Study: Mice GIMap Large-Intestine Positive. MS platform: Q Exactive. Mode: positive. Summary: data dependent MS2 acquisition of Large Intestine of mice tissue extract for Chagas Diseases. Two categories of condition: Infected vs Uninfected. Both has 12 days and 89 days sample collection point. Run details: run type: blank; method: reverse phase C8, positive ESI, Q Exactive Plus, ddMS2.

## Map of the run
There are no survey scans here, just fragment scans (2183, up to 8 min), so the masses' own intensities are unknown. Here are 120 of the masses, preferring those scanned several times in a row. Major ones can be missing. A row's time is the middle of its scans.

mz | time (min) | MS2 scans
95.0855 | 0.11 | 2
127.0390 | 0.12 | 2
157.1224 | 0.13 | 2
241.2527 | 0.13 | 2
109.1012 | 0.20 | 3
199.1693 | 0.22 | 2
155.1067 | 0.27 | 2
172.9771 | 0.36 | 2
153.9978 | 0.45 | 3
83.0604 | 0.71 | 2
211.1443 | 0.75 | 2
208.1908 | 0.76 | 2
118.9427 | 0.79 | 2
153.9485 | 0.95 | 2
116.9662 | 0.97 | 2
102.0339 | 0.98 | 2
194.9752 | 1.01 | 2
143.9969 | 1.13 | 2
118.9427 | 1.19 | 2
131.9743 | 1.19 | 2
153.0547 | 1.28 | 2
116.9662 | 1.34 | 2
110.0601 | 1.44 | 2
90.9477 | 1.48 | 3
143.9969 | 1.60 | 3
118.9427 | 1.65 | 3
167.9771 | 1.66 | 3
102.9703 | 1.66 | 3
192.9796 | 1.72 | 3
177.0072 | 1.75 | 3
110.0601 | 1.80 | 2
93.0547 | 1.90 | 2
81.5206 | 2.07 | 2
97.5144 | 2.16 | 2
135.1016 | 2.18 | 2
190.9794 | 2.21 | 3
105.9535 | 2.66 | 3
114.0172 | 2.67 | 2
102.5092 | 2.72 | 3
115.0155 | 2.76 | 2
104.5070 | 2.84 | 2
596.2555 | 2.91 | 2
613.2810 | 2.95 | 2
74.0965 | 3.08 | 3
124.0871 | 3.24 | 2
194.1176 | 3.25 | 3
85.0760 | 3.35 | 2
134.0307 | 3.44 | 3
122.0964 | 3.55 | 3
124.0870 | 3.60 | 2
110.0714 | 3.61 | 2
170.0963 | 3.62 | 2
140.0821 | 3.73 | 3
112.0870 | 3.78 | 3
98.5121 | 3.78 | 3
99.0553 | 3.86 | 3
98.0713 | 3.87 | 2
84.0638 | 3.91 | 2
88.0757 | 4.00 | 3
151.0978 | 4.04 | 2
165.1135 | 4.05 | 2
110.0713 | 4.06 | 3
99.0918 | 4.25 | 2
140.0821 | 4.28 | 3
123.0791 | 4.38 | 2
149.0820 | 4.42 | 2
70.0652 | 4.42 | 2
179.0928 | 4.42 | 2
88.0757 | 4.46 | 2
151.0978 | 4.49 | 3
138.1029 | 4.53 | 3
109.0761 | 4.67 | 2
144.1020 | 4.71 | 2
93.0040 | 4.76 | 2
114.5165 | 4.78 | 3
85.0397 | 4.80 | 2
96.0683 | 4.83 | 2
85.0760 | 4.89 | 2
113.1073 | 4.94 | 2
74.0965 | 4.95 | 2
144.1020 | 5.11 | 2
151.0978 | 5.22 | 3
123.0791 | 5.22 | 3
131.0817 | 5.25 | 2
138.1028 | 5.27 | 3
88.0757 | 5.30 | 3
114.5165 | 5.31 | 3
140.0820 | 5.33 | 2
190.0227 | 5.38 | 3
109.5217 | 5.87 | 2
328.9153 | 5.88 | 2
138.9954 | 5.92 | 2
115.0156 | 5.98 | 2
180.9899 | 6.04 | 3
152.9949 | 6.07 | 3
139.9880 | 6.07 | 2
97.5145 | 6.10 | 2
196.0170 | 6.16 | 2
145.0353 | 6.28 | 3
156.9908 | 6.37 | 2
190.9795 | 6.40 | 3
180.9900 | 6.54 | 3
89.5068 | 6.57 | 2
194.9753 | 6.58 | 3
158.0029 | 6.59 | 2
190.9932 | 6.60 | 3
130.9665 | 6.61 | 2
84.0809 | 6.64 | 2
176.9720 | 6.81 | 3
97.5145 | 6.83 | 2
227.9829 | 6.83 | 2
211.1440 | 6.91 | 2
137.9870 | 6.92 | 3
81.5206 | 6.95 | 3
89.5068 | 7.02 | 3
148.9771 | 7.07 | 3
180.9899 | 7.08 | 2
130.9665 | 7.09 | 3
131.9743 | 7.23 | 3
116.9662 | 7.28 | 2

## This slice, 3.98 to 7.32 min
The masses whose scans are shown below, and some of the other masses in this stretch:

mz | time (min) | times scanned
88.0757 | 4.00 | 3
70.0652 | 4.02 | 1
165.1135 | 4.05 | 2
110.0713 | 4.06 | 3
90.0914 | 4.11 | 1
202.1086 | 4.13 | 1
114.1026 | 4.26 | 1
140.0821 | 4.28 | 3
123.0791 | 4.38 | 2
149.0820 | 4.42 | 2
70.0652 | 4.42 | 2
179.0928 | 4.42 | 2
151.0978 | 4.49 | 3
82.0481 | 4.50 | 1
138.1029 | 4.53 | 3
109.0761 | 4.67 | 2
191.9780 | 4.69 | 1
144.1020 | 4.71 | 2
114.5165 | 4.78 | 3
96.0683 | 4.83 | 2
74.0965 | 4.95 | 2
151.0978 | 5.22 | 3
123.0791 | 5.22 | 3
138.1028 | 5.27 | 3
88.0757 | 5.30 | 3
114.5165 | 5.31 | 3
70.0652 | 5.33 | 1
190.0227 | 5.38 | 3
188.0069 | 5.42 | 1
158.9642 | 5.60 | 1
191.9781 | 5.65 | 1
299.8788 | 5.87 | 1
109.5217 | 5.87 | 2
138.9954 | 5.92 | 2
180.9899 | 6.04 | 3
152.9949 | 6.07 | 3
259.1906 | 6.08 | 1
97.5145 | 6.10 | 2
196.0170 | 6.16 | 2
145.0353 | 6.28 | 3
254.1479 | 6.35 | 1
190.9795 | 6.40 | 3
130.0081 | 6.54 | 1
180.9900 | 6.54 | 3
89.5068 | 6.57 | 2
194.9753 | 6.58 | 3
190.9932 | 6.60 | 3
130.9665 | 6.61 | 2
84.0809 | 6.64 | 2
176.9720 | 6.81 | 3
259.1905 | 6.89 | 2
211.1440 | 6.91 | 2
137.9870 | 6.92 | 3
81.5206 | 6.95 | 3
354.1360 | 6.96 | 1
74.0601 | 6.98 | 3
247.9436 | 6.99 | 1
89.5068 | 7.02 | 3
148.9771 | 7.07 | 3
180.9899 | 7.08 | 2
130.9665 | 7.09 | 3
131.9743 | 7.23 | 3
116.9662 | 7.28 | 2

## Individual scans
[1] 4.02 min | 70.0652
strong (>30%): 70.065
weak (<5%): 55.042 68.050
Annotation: Ion formula C4H8N+; adduct and structure open.

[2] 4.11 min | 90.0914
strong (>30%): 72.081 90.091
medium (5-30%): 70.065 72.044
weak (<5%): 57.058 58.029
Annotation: Likely Dimethylethanolamine, CN(C)CCO (C4H11NO, [M+H]+).
Chance of each structure for C4H11NO [M+H]+:
- Dimethylethanolamine, CN(C)CCO (0.77)
- other (0.23)
Fragment ions:
- m/z 72.081 C4H10N+ (loss of H2O)
- m/z 90.091 C4H12NO+ precursor

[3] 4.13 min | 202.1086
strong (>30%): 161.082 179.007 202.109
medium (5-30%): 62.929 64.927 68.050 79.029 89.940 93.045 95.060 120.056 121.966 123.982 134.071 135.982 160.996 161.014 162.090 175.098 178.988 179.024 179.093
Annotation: Ion formula probably C10H12N5+.
Fragment ions:
- m/z 68.050 C4H6N+ (loss of C6H6N4)
- m/z 79.029 C4H3N2+ (loss of C6H9N3)
- m/z 93.045 C5H5N2+ (loss of C5H7N3)
- m/z 95.060 C5H7N2+ (loss of C5H5N3)
- m/z 120.056 C6H6N3+ (loss of C4H6N2)
- m/z 134.071 C7H8N3+ (loss of C3H4N2)
- m/z 161.082 C8H9N4+ (loss of C2H3N)
- m/z 162.090 C8H10N4+•
- m/z 175.098 C9H11N4+ (loss of HCN)
- m/z 202.109 C10H12N5+ precursor

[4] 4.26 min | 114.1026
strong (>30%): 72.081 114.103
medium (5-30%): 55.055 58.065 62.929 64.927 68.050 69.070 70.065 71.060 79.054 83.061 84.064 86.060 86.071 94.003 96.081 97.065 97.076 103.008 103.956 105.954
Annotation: Ion formula probably C5H12N3+.

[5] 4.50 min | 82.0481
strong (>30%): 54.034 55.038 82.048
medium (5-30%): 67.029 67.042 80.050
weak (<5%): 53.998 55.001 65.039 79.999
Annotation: Precursor loses HCN to 55.038. No formula scored well. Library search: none.

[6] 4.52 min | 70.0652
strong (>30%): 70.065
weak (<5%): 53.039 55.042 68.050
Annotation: Ion formula C4H8N+; adduct and structure open.

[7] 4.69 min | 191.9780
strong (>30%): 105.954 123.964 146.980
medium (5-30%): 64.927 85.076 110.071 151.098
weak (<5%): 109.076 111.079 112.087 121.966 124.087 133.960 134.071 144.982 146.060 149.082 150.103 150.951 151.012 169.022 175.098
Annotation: Ranked ion formulas (unconfirmed): C5H6NO3S2+, score 0.25. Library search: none.

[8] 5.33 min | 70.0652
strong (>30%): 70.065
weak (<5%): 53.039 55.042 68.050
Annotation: Ion formula C4H8N+; adduct and structure open.

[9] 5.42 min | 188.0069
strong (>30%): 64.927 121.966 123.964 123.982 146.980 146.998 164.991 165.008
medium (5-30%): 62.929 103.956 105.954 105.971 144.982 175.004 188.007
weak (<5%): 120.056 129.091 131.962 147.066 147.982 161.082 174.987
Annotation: Reads as inorganic or metal-containing ion.

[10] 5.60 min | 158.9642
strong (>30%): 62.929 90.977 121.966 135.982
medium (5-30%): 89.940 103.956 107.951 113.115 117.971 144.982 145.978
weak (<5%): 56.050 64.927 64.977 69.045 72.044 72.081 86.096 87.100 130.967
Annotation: Reads as salt cluster ion.

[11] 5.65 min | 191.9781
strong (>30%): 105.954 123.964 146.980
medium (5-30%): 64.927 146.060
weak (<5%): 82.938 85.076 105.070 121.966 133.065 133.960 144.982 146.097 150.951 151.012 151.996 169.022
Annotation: Ranked ion formulas (unconfirmed): C5H6NO3S2+, score 0.74. If right, neutral C5H5NO3S2, [M+H]+. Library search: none.

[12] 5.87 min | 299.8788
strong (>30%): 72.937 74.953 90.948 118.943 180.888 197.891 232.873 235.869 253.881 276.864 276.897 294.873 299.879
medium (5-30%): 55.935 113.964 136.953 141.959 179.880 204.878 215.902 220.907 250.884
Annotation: Reads as inorganic or metal-containing ion.

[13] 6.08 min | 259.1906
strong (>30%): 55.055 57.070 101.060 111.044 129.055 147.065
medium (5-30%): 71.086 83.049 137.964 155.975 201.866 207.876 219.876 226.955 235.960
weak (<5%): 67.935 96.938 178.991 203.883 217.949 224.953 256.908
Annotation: Likely Mono(2-ethylhexyl) adipate, CCCCC(CC)COC(=O)CCCCC(=O)O or a close isomer (C14H26O4, [M+H]+). Class: Fatty Acyls.
Chance of each structure for C14H26O4 [M+H]+:
- Mono(2-ethylhexyl) adipate, CCCCC(CC)COC(=O)CCCCC(=O)O (0.20)
- Diisobutyl adipate, CC(C)COC(=O)CCCCC(=O)OCC(C)C (0.04)
- other (0.76)
Fragment ions:
- m/z 55.055 C4H7+
- m/z 57.070 C4H9+
- m/z 71.086 C5H11+ (loss of C9H16O4)
- m/z 83.049 C5H7O+ (loss of C9H20O3)
- m/z 101.060 C5H9O2+ (loss of C9H18O2)
- m/z 111.044 C6H7O2+
- m/z 129.055 C6H9O3+ (loss of C8H18O)
- m/z 147.065 C6H11O4+ (loss of C8H16)

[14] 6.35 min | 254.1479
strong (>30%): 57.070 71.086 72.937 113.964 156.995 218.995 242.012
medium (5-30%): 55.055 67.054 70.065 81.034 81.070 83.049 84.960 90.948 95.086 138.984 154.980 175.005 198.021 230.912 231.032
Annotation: By mass alone: 95.086 C7H11+, 83.049 C5H7O+, 81.070 C6H9+, 71.086 C5H11+, 70.065 C4H8N+, 67.054 C5H7+, 57.070 C4H9+, 55.055 C4H7+. No formula scored well. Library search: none.

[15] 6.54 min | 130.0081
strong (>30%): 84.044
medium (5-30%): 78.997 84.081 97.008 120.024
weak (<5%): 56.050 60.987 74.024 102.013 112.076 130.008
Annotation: No formula scored well. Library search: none.

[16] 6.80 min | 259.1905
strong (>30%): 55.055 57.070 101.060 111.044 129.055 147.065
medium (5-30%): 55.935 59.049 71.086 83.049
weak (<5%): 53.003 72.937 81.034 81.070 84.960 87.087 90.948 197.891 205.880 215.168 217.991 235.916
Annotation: Likely Mono(2-ethylhexyl) adipate, CCCCC(CC)COC(=O)CCCCC(=O)O or a close isomer (C14H26O4, [M+H]+).
Chance of each structure for C14H26O4 [M+H]+:
- Mono(2-ethylhexyl) adipate, CCCCC(CC)COC(=O)CCCCC(=O)O (0.20)
- Diisobutyl adipate, CC(C)COC(=O)CCCCC(=O)OCC(C)C (0.04)
- other (0.76)
Fragment ions:
- m/z 55.055 C4H7+
- m/z 57.070 C4H9+
- m/z 59.049 C3H7O+
- m/z 71.086 C5H11+ (loss of C9H16O4)
- m/z 83.049 C5H7O+ (loss of C9H20O3)
- m/z 101.060 C5H9O2+ (loss of C9H18O2)
- m/z 111.044 C6H7O2+
- m/z 129.055 C6H9O3+ (loss of C8H18O)
- m/z 147.065 C6H11O4+ (loss of C8H16)

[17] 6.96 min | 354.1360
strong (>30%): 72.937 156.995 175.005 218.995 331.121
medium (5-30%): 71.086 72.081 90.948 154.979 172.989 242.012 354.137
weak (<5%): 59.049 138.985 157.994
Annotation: By mass alone: 72.081 C4H10N+, 71.086 C5H11+. No formula scored well. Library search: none.

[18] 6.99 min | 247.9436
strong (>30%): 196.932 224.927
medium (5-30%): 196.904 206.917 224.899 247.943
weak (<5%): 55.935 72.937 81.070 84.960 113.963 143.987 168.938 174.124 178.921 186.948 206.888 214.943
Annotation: Reads as inorganic or metal-containing ion.

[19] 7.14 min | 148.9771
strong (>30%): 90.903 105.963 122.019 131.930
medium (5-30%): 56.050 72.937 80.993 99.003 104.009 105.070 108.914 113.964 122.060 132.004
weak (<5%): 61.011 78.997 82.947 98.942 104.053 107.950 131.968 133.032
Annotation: No formula scored well. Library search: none.

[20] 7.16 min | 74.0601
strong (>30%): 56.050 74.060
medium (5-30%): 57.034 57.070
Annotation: Tentatively Aminoacetone, CC(=O)CN (C3H7NO, [M+H]+).
Chance of each structure for C3H7NO [M+H]+:
- Aminoacetone, CC(=O)CN (0.52)
- other (0.48)
Fragment ions:
- m/z 56.050 C3H6N+ (loss of H2O)
- m/z 57.034 C3H5O+ (loss of NH3)
- m/z 74.060 C3H8NO+ precursor

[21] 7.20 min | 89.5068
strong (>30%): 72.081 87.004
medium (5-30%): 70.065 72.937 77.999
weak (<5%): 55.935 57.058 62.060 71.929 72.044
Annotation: No formula scored well. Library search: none.

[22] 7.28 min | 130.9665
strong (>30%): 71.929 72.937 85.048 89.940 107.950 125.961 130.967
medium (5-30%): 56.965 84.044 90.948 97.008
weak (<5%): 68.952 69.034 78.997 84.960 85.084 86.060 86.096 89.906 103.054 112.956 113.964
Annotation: Reads as inorganic or metal-containing ion.

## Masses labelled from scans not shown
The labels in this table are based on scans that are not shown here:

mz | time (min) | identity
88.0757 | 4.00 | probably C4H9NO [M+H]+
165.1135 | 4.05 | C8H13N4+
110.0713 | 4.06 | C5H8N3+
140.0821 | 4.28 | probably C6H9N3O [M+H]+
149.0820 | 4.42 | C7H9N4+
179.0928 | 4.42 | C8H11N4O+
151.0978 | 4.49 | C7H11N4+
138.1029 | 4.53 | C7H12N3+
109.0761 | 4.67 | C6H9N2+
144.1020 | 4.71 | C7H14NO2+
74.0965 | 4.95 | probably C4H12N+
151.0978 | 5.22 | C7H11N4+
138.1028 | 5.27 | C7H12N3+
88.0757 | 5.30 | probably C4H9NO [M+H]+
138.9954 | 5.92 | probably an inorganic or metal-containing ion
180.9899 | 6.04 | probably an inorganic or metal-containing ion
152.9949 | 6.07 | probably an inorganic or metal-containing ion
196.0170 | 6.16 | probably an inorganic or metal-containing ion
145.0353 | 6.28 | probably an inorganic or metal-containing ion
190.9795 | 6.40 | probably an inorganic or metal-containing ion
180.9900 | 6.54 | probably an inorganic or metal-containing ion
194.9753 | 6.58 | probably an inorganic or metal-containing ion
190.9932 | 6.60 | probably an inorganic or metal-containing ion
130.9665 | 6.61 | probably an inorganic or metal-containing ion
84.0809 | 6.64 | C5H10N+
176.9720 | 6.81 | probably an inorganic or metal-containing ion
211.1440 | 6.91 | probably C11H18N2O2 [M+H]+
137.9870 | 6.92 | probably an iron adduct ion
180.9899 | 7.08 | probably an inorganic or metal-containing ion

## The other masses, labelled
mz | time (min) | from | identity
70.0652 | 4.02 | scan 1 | probably C4H8N+
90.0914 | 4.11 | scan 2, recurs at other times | likely Dimethylethanolamine, C4H11NO [M+H]+ (perhaps background, or a peak's tail)
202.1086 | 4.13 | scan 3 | tentatively C10H12N5+
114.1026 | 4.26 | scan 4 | tentatively C5H12N3+
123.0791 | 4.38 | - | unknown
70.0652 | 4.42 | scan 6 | probably C4H8N+
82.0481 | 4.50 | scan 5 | unknown
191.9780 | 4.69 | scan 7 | unknown
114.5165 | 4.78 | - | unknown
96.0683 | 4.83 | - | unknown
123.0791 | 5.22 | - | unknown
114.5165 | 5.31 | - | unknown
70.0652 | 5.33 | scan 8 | probably C4H8N+
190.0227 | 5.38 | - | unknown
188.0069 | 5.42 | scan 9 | probably an inorganic or metal-containing ion
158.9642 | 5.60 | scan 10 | probably a salt cluster ion
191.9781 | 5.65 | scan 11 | unknown
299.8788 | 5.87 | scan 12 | probably an inorganic or metal-containing ion
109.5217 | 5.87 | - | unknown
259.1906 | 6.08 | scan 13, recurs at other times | likely Mono(2-ethylhexyl) adipate or an isomer, C14H26O4 [M+H]+, usually a lab contaminant (perhaps background, or a peak's tail)
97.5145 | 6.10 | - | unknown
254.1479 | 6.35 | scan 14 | unknown
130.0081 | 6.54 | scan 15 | unknown
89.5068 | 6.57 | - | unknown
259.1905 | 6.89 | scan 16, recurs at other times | likely Mono(2-ethylhexyl) adipate or an isomer, C14H26O4 [M+H]+, usually a lab contaminant (perhaps background, or a peak's tail)
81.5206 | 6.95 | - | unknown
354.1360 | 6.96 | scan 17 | unknown
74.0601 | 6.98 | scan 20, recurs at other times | tentatively Aminoacetone, C3H7NO [M+H]+ (perhaps background, or a peak's tail)
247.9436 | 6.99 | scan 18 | probably an inorganic or metal-containing ion
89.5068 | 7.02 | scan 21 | unknown
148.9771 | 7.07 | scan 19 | unknown
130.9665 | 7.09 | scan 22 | probably an inorganic or metal-containing ion
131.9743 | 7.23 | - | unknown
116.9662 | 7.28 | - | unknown